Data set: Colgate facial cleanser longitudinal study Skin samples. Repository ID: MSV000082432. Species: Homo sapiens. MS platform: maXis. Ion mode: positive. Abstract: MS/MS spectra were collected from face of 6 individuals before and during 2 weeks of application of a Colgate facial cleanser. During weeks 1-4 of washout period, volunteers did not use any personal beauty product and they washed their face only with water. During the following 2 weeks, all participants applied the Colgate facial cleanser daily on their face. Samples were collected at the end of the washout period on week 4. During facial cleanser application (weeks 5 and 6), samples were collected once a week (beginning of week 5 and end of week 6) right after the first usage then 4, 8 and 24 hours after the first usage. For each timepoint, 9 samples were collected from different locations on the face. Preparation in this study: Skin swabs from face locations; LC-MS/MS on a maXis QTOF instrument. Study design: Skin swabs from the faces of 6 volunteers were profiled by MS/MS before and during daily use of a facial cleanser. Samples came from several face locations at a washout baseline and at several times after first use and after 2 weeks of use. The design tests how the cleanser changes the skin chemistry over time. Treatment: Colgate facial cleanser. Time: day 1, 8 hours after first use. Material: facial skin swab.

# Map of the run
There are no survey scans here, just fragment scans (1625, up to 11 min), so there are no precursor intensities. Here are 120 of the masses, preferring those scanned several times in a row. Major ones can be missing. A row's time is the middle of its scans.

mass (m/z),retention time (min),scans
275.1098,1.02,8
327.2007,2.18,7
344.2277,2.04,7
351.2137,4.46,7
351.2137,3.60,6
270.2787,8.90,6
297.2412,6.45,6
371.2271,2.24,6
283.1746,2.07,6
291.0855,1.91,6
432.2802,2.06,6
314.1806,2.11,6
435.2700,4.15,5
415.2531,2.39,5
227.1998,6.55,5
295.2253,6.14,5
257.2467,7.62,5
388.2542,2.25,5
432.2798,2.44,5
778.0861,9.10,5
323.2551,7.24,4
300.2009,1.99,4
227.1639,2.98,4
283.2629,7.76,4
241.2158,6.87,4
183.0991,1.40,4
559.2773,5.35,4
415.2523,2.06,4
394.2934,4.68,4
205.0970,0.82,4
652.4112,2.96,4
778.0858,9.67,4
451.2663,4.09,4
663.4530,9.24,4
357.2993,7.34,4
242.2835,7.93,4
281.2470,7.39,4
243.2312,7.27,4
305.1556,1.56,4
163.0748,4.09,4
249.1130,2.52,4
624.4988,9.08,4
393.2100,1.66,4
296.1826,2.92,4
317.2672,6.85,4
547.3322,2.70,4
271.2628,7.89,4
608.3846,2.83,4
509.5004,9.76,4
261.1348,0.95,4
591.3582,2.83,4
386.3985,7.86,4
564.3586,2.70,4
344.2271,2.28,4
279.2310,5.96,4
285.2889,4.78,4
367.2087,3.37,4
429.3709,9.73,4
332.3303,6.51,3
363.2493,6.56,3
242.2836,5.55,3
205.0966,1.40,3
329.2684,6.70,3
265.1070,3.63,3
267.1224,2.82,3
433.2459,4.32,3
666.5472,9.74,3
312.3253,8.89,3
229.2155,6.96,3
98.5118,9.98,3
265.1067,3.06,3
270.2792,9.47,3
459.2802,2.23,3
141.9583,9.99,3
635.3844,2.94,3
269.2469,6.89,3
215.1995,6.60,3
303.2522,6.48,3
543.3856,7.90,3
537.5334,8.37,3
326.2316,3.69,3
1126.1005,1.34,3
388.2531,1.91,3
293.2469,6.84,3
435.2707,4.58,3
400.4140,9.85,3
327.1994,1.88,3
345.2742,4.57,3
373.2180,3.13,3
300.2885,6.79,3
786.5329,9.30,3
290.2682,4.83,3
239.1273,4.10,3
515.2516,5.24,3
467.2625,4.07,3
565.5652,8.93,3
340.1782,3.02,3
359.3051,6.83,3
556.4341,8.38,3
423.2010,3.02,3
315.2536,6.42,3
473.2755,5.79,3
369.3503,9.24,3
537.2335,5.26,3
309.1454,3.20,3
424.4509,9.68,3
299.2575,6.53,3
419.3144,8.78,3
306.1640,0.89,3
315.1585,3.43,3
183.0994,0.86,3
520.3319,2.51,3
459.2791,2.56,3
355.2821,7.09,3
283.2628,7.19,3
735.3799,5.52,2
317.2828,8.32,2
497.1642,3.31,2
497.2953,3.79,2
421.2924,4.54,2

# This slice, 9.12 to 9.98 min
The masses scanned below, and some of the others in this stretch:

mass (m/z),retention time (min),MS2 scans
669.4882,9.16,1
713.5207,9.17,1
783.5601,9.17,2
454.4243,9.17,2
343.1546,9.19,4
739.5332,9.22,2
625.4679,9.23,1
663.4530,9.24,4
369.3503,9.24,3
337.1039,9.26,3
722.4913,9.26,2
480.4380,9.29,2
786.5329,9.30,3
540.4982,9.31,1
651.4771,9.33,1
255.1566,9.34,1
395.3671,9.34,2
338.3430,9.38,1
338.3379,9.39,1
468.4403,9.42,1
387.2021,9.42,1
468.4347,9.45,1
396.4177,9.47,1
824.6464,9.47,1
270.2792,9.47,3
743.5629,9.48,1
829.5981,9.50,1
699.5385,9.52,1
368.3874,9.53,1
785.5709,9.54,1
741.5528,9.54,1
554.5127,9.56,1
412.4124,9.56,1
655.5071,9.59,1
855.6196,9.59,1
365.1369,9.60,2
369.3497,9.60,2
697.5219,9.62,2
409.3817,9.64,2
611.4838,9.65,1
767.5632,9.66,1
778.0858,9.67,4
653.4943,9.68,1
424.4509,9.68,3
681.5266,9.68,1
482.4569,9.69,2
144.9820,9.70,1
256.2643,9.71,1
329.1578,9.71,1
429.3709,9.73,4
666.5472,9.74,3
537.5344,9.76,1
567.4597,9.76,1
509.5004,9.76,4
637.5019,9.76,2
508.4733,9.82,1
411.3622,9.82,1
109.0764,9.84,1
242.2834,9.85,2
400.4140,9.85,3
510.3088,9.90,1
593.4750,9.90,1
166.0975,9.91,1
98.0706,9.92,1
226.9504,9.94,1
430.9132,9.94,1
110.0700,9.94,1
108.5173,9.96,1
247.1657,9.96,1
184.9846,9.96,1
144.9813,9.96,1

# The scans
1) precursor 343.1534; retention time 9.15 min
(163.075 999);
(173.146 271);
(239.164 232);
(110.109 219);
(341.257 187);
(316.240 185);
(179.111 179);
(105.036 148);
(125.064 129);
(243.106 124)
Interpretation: [M+H]+ of C20H22O5; best candidate, uncertain: Di(propylene glycol) dibenzoate, CC(COCC(C)OC(=O)c1ccccc1)OC(=O)c1ccccc1.

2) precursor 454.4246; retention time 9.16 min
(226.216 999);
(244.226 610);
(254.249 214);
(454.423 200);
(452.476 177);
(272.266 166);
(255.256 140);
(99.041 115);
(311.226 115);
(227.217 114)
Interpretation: C28H56NO3+; most likely C28H55NO3 as [M+H]+. No structure assigned. Confidence 0.93. Class: Fatty Acyls.
Peaks:
- 226.216 C14H28NO+
- 244.226 C14H30NO2+
- 254.249 C16H32NO+
- 454.423 precursor
Structure candidates for C28H55NO3 [M+H]+, most likely first:
- 0.16 CCCCCCCCCCCCCC(=O)OCCNC(=O)CCCCCCCCCCC (in silico)
- 0.04 N-dodecanoyl-N-(2-hydroxyethyl)tetradecanamide, CCCCCCCCCCCCCC(=O)N(CCO)C(=O)CCCCCCCCCCC
- 0.80 other

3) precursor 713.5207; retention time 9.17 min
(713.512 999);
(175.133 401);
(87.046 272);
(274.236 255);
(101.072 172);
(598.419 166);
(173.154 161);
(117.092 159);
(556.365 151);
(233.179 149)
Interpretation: Best ion formula, uncertain: C38H74NaO10+. Another ion of the same compound would help confirm this.

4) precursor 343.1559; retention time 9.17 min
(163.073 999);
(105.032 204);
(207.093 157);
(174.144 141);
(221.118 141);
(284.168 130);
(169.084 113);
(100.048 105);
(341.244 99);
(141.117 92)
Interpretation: Best ion formula, uncertain: C20H23O5+. Much of the strong signal is not assigned to this ion.

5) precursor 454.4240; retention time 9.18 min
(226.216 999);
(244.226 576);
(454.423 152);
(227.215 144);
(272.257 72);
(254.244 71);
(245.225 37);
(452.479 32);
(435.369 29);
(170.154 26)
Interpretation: C28H56NO3+; most likely C28H55NO3 as [M+H]+. No structure assigned. Confidence 0.98. Class: Fatty Acyls.
Peaks:
- 226.216 C14H28NO+
- 244.226 C14H30NO2+
- 272.257 C16H34NO2+
- 454.423 precursor
Structure candidates for C28H55NO3 [M+H]+, most likely first:
- 0.16 CCCCCCCCCCCCCC(=O)OCCNC(=O)CCCCCCCCCCC (in silico)
- 0.04 N-dodecanoyl-N-(2-hydroxyethyl)tetradecanamide, CCCCCCCCCCCCCC(=O)N(CCO)C(=O)CCCCCCCCCCC
- 0.80 other

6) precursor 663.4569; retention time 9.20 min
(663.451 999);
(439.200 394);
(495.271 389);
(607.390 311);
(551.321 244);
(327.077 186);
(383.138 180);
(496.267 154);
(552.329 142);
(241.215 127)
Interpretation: Best ion formula, uncertain: C42H64O4P+.

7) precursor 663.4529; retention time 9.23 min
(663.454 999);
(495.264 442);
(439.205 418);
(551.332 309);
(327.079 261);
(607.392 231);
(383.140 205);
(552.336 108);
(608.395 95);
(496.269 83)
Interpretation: Tentative: Tris(2,4-di-tert-butylphenyl)phosphate (C42H63O4P, [M+H]+), CC(C)(C)c1ccc(OP(=O)(Oc2ccc(C(C)(C)C)cc2C(C)(C)C)Oc2ccc(C(C)(C)C)cc2C(C)(C)C)c(C(C)(C)C)c1, or a close isomer. Belongs to Organic acids and derivatives > Organic phosphoric acids and derivatives.
Peaks:
- 383.140 C22H24O4P+
- 439.205 C26H32O4P+
- 495.264 C30H40O4P+
- 551.332 C34H48O4P+
- 607.392 C38H56O4P+ (C4H8 lost)
- 663.454 precursor

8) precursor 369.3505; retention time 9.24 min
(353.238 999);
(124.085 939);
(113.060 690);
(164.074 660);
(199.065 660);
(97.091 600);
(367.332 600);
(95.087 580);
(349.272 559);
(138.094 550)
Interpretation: Small ions: 95.087 C7H11+.

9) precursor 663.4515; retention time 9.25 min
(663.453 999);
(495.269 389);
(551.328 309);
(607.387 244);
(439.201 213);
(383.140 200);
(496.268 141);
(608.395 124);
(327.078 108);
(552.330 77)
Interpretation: [M+H]+ of Tris(2,4-di-tert-butylphenyl)phosphate (C42H63O4P); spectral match. CC(C)(C)c1ccc(OP(=O)(Oc2ccc(C(C)(C)C)cc2C(C)(C)C)Oc2ccc(C(C)(C)C)cc2C(C)(C)C)c(C(C)(C)C)c1. Class: Organic acids and derivatives / Organic phosphoric acids and derivatives.
Peaks:
- 383.140 C22H24O4P+
- 439.201 C26H32O4P+
- 495.269 C30H40O4P+
- 551.328 C34H48O4P+
- 607.387 C38H56O4P+ (C4H8 lost)
- 663.453 precursor

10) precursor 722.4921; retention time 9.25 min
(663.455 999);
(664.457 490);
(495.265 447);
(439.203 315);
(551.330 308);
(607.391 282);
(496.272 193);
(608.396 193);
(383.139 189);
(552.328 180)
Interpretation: Best ion formula, uncertain: C44H69NO5P+. Confidence 0.58.
Peaks:
- 439.203 C26H32O4P+
- 495.265 C30H40O4P+
- 551.330 C34H48O4P+
- 607.391 C38H56O4P+
- 663.455 C42H64O4P+ (C2H5NO lost)

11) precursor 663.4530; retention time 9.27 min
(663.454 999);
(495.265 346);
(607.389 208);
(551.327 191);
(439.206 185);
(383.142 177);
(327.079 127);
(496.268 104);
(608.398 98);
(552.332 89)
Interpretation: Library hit: Tris(2,4-di-tert-butylphenyl)phosphate; C42H63O4P; [M+H]+; CC(C)(C)c1ccc(OP(=O)(Oc2ccc(C(C)(C)C)cc2C(C)(C)C)Oc2ccc(C(C)(C)C)cc2C(C)(C)C)c(C(C)(C)C)c1. Belongs to Organic phosphoric acids and derivatives.
Peaks:
- 383.142 C22H24O4P+
- 439.206 C26H32O4P+
- 495.265 C30H40O4P+
- 551.327 C34H48O4P+
- 607.389 C38H56O4P+ (C4H8 lost)
- 663.454 precursor

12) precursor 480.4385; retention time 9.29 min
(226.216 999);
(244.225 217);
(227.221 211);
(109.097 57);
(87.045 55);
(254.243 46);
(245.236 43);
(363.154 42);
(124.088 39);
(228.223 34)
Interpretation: Best ion formula, uncertain: C30H58NO3+. This scan alone may not settle the call. Confidence 0.82.
Peaks:
- 226.216 C14H28NO+
- 244.225 C14H30NO2+

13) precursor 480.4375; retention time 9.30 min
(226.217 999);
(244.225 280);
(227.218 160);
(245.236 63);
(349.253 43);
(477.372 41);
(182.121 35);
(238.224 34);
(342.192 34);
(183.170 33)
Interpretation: Ion formula C30H58NO3+; adduct and structure open. Confidence 0.98.
Peaks:
- 226.217 C14H28NO+
- 244.225 C14H30NO2+

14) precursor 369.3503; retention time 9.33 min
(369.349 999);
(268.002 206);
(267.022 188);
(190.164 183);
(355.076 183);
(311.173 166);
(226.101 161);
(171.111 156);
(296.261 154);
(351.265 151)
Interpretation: Ion formula C27H45+; adduct and structure open. This scan alone may not settle the call. Much of the strong signal is not assigned to this ion.

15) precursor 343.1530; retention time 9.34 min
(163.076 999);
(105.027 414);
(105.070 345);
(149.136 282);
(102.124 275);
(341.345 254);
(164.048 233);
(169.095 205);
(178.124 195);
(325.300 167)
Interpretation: Best ion formula, uncertain: C20H23O5+. Much of the strong signal is not assigned to this ion.

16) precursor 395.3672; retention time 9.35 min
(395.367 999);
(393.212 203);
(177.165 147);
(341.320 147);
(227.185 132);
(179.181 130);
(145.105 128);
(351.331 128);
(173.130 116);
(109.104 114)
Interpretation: Best ion formula, uncertain: C29H47+. This scan alone may not settle the call.

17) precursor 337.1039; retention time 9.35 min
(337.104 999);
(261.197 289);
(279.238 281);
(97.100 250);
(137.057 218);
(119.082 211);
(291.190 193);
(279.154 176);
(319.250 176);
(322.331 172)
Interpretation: Best ion formula, uncertain: C18H18NaO5+. This scan alone may not settle the call. Much of the strong signal is not assigned to this ion.

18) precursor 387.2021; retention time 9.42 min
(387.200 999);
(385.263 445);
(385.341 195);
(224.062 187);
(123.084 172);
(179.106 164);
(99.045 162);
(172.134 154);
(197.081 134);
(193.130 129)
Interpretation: Small ions: 99.045 C5H7O2+.

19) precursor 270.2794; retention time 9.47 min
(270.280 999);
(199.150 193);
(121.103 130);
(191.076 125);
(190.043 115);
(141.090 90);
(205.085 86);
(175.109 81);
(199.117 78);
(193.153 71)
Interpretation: Ion formula C17H36NO+; adduct and structure open. This scan alone may not settle the call.

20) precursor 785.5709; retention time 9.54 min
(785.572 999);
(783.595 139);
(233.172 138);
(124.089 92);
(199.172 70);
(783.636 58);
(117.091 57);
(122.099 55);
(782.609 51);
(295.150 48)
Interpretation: No confident match or formula.

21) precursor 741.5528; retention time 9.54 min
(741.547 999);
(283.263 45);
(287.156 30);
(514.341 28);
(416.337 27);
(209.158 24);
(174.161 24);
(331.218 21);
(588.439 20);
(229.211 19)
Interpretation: No confident match or formula.

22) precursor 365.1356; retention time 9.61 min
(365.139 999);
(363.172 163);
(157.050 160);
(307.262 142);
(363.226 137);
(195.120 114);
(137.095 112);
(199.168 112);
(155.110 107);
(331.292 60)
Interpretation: Ion formula C20H22NaO5+; adduct and structure open. Another ion of the same compound would help confirm this.

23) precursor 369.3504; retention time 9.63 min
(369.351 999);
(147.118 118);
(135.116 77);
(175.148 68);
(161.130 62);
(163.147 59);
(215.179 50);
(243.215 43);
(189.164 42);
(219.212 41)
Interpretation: Ion formula C27H45+; adduct and structure open. Confidence 1.00. Class: Steroids and steroid derivatives.
Peaks:
- 135.116 C10H15+
- 147.118 C11H15+
- 163.147 C12H19+
- 175.148 C13H19+
- 189.164 C14H21+
- 215.179 C16H23+
- 219.212 C16H27+
- 369.351 precursor

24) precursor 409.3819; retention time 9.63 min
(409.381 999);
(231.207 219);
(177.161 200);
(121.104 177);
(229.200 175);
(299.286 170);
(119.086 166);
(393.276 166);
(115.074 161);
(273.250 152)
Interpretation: Ion formula C30H49+; adduct and structure open. This scan alone may not settle the call. Much of the strong signal is not assigned to this ion.

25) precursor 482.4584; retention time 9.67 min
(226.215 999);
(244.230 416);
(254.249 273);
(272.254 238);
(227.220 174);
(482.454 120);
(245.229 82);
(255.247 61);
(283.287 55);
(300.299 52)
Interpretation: C30H60NO3+; most likely C30H59NO3 as [M+H]+. No structure assigned. Confidence 0.89. Class: Fatty Acyls. This scan alone may not settle the call.
Peaks:
- 226.215 C14H28NO+
- 254.249 C16H32NO+
- 482.454 precursor

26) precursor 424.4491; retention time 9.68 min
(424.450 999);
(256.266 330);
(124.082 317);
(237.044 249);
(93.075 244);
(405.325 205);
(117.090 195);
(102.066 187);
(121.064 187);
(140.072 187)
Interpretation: No confident match or formula.

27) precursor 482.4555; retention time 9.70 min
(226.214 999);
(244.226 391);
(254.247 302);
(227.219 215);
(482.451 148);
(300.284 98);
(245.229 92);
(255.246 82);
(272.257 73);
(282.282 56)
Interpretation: Ion formula C30H60NO3+; adduct and structure open. This scan alone may not settle the call. Much of the strong signal is not assigned to this ion.

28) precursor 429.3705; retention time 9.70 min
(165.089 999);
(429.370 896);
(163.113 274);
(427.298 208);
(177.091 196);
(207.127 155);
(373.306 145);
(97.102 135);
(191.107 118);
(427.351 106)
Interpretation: Ion formula C29H49O2+; adduct and structure open.

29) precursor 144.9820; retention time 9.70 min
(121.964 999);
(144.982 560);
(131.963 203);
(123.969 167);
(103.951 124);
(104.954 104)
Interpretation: Likely inorganic or metal-containing ion. Confidence 0.80.

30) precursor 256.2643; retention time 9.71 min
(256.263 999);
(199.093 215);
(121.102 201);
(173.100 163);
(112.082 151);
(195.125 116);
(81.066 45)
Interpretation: Best ion formula, uncertain: C16H34NO+. This scan alone may not settle the call.

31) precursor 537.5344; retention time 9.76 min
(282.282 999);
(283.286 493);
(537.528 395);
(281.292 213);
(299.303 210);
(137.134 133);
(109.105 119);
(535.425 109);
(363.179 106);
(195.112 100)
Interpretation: Best ion formula, uncertain: C34H69N2O2+.

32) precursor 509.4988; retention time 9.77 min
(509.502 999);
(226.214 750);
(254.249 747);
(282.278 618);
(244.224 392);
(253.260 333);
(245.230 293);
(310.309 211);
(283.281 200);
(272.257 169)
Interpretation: Best ion formula, uncertain: C32H65N2O2+. This scan alone may not settle the call.

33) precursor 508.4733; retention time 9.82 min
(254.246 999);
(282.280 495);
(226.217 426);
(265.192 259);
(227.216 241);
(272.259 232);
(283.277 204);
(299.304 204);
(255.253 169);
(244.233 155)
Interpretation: Best ion formula, uncertain: C32H62NO3+. This scan alone may not settle the call.

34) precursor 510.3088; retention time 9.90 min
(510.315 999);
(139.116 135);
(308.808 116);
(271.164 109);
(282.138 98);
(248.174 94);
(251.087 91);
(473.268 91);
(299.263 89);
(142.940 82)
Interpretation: Best ion formula, uncertain: C33H40N3O2+. This scan alone may not settle the call.

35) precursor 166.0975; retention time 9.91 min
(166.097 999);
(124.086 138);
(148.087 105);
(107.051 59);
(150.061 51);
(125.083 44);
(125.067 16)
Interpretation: Best ion formula, uncertain: C8H12N3O+. This scan alone may not settle the call. Confidence 0.71.
Peaks:
- 124.086 C6H10N3+ (C2H2O lost)
- 148.087 C8H10N3+ (H2O lost)
- 166.097 precursor

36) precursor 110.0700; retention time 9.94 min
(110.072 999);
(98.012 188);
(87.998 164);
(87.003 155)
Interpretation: Ion formula C5H8N3+; adduct and structure open. This scan alone may not settle the call.

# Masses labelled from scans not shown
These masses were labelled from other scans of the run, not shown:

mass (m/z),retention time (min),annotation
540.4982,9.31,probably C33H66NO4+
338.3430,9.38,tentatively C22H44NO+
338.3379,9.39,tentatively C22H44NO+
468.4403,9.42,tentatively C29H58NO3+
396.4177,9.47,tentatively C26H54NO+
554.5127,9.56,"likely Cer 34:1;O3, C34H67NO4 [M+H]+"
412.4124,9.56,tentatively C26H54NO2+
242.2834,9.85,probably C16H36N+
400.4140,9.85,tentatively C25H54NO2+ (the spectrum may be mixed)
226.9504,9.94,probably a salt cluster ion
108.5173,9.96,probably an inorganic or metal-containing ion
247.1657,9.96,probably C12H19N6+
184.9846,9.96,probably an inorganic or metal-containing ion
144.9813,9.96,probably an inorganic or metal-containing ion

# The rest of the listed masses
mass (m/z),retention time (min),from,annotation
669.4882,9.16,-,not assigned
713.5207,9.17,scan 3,tentatively C38H74NaO10+
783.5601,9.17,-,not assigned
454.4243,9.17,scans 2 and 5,probably C28H55NO3 [M+H]+
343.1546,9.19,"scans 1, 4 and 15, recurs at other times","tentatively Di(propylene glycol) dibenzoate, C20H22O5 [M+H]+, usually a lab contaminant (perhaps background, or a peak's tail)"
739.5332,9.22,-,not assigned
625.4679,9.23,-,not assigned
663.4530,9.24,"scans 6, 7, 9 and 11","putatively Tris(2,4-di-tert-butylphenyl)phosphate, C42H63O4P [M+H]+, usually a lab contaminant"
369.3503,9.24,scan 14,probably C27H45+ (the spectrum may be mixed)
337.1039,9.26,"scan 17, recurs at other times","tentatively C18H18NaO5+ (the spectrum may be mixed) (perhaps background, or a peak's tail)"
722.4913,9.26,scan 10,tentatively C44H69NO5P+
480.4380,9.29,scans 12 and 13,tentatively C30H58NO3+
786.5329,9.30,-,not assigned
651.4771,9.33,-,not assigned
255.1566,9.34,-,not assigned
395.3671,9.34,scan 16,tentatively C29H47+
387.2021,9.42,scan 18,not assigned
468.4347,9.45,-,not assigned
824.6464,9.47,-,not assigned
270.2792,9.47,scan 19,probably C17H36NO+
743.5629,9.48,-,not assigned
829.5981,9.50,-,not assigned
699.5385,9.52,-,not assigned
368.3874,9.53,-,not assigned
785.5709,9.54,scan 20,not assigned
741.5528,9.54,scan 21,not assigned
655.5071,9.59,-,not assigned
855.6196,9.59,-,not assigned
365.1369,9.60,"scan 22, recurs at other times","probably C20H22NaO5+ (perhaps background, or a peak's tail)"
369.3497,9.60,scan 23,C27H45+
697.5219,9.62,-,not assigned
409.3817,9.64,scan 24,probably C30H49+ (the spectrum may be mixed)
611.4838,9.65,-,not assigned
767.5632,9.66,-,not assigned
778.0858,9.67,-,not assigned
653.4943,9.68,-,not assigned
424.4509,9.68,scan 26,not assigned
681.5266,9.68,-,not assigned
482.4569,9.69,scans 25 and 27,probably C30H59NO3 [M+H]+
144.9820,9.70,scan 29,probably an inorganic or metal-containing ion
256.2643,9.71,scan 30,tentatively C16H34NO+
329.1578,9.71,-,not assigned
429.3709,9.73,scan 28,probably C29H49O2+
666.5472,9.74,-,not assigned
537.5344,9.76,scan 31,tentatively C34H69N2O2+
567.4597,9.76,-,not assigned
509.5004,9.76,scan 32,tentatively C32H65N2O2+
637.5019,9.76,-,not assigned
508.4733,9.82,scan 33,tentatively C32H62NO3+
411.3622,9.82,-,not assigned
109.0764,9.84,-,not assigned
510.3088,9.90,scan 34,tentatively C33H40N3O2+
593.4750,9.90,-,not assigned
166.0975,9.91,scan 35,tentatively C8H12N3O+
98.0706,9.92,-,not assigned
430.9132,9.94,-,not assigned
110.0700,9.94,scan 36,probably C5H8N3+